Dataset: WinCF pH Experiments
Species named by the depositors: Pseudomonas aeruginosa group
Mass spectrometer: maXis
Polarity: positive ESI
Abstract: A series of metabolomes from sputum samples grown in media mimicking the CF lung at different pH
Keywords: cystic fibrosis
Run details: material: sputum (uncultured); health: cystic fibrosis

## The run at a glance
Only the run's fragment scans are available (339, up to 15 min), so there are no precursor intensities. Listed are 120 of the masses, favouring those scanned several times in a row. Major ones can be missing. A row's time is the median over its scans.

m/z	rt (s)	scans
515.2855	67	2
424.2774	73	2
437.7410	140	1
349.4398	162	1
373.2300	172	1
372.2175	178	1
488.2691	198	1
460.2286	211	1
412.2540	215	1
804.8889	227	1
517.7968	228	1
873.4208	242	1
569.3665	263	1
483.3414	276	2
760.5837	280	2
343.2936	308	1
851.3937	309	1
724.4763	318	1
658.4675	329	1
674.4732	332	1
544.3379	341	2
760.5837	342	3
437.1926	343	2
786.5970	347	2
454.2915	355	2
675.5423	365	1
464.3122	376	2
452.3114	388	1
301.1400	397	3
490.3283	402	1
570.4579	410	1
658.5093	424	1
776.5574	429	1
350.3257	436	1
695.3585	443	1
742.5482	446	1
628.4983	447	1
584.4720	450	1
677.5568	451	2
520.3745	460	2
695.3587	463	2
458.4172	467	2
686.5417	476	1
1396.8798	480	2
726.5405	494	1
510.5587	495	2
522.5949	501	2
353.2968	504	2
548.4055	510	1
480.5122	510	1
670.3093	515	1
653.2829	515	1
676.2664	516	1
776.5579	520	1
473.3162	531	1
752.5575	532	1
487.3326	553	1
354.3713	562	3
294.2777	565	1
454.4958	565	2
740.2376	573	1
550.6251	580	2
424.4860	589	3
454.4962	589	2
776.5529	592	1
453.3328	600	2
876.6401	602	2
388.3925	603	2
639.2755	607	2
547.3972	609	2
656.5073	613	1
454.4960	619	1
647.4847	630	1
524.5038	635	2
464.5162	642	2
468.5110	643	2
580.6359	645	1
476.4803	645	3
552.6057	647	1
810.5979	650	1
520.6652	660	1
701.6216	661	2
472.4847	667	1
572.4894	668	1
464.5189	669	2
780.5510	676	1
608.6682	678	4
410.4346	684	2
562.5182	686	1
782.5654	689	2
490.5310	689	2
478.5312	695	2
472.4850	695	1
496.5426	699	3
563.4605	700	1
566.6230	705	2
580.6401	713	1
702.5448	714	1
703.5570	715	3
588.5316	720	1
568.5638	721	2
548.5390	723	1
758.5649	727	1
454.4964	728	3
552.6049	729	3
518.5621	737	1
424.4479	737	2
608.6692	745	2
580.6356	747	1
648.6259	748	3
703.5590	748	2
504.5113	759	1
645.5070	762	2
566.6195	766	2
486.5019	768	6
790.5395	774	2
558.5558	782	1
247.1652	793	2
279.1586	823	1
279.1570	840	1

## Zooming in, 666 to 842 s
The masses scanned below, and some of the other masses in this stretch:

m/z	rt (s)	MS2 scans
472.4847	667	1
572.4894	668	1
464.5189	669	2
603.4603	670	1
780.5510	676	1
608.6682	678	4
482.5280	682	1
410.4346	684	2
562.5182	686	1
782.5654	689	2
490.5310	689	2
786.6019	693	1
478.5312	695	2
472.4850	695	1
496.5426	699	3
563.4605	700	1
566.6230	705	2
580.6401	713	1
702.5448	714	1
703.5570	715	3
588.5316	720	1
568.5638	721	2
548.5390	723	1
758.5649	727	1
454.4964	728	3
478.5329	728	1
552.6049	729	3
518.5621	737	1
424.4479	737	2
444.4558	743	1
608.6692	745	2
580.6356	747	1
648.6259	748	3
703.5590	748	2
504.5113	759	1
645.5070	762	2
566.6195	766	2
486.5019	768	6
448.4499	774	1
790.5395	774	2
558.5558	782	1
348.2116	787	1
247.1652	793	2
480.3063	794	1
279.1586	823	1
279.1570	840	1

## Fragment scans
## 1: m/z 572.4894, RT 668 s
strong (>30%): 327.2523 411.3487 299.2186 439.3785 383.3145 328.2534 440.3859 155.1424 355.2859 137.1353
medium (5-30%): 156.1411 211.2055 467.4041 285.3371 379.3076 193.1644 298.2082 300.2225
[M+NH4]+ of TG 30:0, C33H62O6 (rule-based lipid annotation). Sum composition; the individual chains are not resolved.
Peaks: 155.1424 C10H19O+; 211.2055 C14H27O+; 327.2523 C19H35O4+; 355.2859 C21H39O4+; 383.3145 C23H43O4+; 411.3487 C25H47O4+; 439.3785 C27H51O4+

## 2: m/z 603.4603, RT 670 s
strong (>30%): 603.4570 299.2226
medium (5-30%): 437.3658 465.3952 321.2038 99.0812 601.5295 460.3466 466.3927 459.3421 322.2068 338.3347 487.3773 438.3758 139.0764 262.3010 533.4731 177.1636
By mass alone: 99.0812 C6H11O+.

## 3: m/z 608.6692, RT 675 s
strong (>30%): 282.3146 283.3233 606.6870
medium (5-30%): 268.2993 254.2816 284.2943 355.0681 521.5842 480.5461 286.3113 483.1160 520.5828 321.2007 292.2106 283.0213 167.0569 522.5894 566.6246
Tentative composition C41H86NO+.

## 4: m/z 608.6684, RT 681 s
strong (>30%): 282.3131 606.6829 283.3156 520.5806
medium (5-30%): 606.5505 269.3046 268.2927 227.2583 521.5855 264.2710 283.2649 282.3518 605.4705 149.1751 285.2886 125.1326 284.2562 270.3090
Tentative composition C41H86NO+. This scan alone may not settle the call. Much of the strong signal is not assigned to this ion.

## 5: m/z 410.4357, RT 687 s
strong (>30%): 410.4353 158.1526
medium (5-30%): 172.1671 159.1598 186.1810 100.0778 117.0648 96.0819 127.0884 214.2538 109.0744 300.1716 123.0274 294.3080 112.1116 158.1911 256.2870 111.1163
Tentative composition C27H56NO+.

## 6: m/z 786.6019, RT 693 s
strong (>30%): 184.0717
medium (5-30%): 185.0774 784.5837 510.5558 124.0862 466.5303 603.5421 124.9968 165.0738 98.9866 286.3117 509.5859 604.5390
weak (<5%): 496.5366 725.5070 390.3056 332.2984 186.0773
[M+H]+ of PC 36:2, C44H84NO8P (rule-based lipid annotation). Only the total of carbons and double bonds is known.
Peaks: 286.3117 C18H40NO+; 604.5390 C35H75NO4P+

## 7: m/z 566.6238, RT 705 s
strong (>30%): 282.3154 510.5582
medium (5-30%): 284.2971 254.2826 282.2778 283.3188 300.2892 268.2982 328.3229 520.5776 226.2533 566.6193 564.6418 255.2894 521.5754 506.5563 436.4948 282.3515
Tentative composition C38H80NO+.
Peaks: 226.2533 C15H32N+; 254.2826 C17H36N+; 268.2982 C18H38N+; 282.3154 C19H40N+; 510.5582 C34H72NO+ (C4H8 lost); 520.5776 C36H74N+ (C2H6O lost); 566.6193 precursor

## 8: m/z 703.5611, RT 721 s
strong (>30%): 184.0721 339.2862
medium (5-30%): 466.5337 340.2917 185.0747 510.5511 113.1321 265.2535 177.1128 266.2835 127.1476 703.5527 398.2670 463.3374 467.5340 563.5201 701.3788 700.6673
By mass alone: 127.1476 C9H19+, 113.1321 C8H17+.

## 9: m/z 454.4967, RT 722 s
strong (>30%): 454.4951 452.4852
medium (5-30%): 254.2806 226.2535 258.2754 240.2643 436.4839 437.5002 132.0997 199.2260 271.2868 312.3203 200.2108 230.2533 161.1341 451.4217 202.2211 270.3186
Tentative composition C30H64NO+.

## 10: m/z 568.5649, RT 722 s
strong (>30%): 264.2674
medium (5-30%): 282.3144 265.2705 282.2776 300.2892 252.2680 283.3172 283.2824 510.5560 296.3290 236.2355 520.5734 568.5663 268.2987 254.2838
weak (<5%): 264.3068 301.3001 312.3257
Tentative composition C36H74NO3+. This scan alone may not settle the call.
Peaks: 236.2355 C16H30N+; 252.2680 C17H34N+; 254.2838 C17H36N+; 264.2674 C18H34N+; 268.2987 C18H38N+; 282.2776 C18H36NO+; 282.3144 C19H40N+; 296.3290 C20H42N+; 300.2892 C18H38NO2+; 312.3257 C20H42NO+; 568.5663 precursor

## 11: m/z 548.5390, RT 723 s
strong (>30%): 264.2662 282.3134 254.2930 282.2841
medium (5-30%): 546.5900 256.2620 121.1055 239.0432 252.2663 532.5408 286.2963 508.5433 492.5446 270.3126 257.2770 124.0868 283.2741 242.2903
Cer 18:1;O2/18:0, C36H71NO3, [M+H-H2O]+; ceramide by its class-specific fragments. Double-bond positions are not determined.
Peaks: 256.2620 C16H34NO+; 282.3134 C19H40N+

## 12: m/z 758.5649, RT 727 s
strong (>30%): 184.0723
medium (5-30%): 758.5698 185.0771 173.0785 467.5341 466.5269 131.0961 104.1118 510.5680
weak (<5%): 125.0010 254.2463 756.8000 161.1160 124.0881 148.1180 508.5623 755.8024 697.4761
Lipid: PC 34:2 (C42H80NO8P, [M+H]+). Sum composition; the individual chains are not resolved.
Peaks: 161.1160 C8H17O3+; 184.0723 C5H15NO4P+; 254.2463 C16H32NO+; 758.5698 precursor

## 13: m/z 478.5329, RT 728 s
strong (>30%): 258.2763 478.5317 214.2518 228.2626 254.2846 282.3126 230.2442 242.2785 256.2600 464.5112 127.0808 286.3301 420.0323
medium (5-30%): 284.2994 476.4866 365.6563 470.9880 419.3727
Unknown.

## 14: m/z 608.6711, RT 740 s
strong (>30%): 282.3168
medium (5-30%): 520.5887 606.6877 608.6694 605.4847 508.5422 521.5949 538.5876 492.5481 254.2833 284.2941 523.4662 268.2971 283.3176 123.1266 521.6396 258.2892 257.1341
Tentative composition C41H86NO+.
Peaks: 254.2833 C17H36N+; 282.3168 C19H40N+; 284.2941 C18H38NO+; 492.5481 C34H70N+; 508.5422 C34H70NO+; 608.6694 precursor

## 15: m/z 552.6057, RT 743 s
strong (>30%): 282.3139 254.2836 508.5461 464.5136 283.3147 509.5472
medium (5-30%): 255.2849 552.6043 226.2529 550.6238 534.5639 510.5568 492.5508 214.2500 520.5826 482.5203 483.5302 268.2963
Ranked ion formulas (unconfirmed): C37H78NO+, score 0.38. Neutral losses: C3H6 to 510.5568.

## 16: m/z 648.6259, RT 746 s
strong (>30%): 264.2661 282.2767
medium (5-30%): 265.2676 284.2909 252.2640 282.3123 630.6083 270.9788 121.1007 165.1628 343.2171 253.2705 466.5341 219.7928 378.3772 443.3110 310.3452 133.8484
Cer 18:1;O2/24:1, C42H81NO3, [M+H]+; ceramide by its class-specific fragments.
Peaks: 121.1007 C9H13+; 165.1628 C12H21+; 310.3452 C21H44N+; 466.5341 C32H68N+

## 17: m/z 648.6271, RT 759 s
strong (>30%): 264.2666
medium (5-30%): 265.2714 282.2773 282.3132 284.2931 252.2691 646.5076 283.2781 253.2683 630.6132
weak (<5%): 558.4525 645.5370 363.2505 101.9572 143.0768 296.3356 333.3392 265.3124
[M+H]+ of Cer 18:1;O2/24:1, C42H81NO3 (rule-based lipid annotation). Double-bond positions are not determined.
Peaks: 252.2691 C17H34N+; 264.2666 C18H34N+; 282.2773 C18H36NO+; 284.2931 C18H38NO+

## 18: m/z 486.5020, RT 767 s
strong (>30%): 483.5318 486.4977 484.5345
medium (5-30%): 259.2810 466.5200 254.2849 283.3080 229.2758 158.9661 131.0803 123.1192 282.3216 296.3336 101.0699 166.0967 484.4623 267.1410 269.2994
By mass alone: 166.0967 C8H12N3O+, 101.0699 C4H9N2O+.

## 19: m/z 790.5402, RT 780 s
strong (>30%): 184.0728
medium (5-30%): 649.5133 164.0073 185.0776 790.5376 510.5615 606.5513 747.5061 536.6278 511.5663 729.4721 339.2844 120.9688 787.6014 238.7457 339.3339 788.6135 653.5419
Tentative composition C45H77NO8P+. Likely class: Glycerophospholipids.
Peaks: 120.9688 C2H2O4P+; 184.0728 C5H15NO4P+; 790.5376 precursor

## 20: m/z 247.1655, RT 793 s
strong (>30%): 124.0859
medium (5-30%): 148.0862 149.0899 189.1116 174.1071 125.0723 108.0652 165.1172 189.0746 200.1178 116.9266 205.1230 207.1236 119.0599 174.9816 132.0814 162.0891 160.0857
Tentative composition C11H23N2O4+. Much of the strong signal is not assigned to this ion.

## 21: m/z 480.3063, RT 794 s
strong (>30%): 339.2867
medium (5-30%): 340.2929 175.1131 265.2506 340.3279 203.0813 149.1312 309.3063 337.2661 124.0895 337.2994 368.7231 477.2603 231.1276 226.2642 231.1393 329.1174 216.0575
LPE 18:1, C23H46NO7P, [M+H]+; lysophosphatidylethanolamine by its class-specific fragments.
Peaks: 265.2506 C18H33O+; 339.2867 C21H39O3+

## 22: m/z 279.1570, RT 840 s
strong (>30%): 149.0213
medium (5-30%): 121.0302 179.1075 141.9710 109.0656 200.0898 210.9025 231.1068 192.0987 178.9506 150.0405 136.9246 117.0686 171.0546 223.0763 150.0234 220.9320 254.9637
Ion formula C16H23O4+; adduct and structure open. This scan alone may not settle the call. Much of the strong signal is not assigned to this ion.

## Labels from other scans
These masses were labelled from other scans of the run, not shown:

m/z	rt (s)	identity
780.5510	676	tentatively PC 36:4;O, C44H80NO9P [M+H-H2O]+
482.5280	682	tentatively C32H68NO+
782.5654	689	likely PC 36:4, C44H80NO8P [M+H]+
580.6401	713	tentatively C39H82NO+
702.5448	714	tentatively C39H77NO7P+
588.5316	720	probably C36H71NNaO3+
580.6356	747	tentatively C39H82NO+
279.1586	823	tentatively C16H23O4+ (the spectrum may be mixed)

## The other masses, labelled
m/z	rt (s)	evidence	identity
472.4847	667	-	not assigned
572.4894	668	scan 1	TG 30:0, C33H62O6 [M+NH4]+
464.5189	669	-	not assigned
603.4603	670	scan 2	not assigned
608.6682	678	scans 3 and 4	tentatively C41H86NO+
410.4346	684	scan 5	tentatively C27H56NO+
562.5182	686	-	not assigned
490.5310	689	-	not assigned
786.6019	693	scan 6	PC 36:2, C44H84NO8P [M+H]+
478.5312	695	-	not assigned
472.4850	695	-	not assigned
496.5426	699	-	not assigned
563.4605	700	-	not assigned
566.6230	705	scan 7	tentatively C38H80NO+
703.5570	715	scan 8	not assigned
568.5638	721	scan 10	tentatively C36H74NO3+
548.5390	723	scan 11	Cer 18:1;O2/18:0, C36H71NO3 [M+H-H2O]+
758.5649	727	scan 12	PC 34:2, C42H80NO8P [M+H]+
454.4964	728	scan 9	tentatively C30H64NO+
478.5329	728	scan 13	not assigned
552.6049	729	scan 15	not assigned
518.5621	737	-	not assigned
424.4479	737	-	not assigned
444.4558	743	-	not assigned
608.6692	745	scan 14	tentatively C41H86NO+
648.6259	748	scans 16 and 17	Cer 18:1;O2/24:1, C42H81NO3 [M+H]+
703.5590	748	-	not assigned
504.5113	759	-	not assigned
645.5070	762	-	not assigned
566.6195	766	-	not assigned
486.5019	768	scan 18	not assigned
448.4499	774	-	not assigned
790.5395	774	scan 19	tentatively C45H77NO8P+
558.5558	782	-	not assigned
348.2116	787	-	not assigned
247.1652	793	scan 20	tentatively C11H23N2O4+ (the spectrum may be mixed)
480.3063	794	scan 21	LPE 18:1, C23H46NO7P [M+H]+
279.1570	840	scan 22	probably C16H23O4+ (the spectrum may be mixed)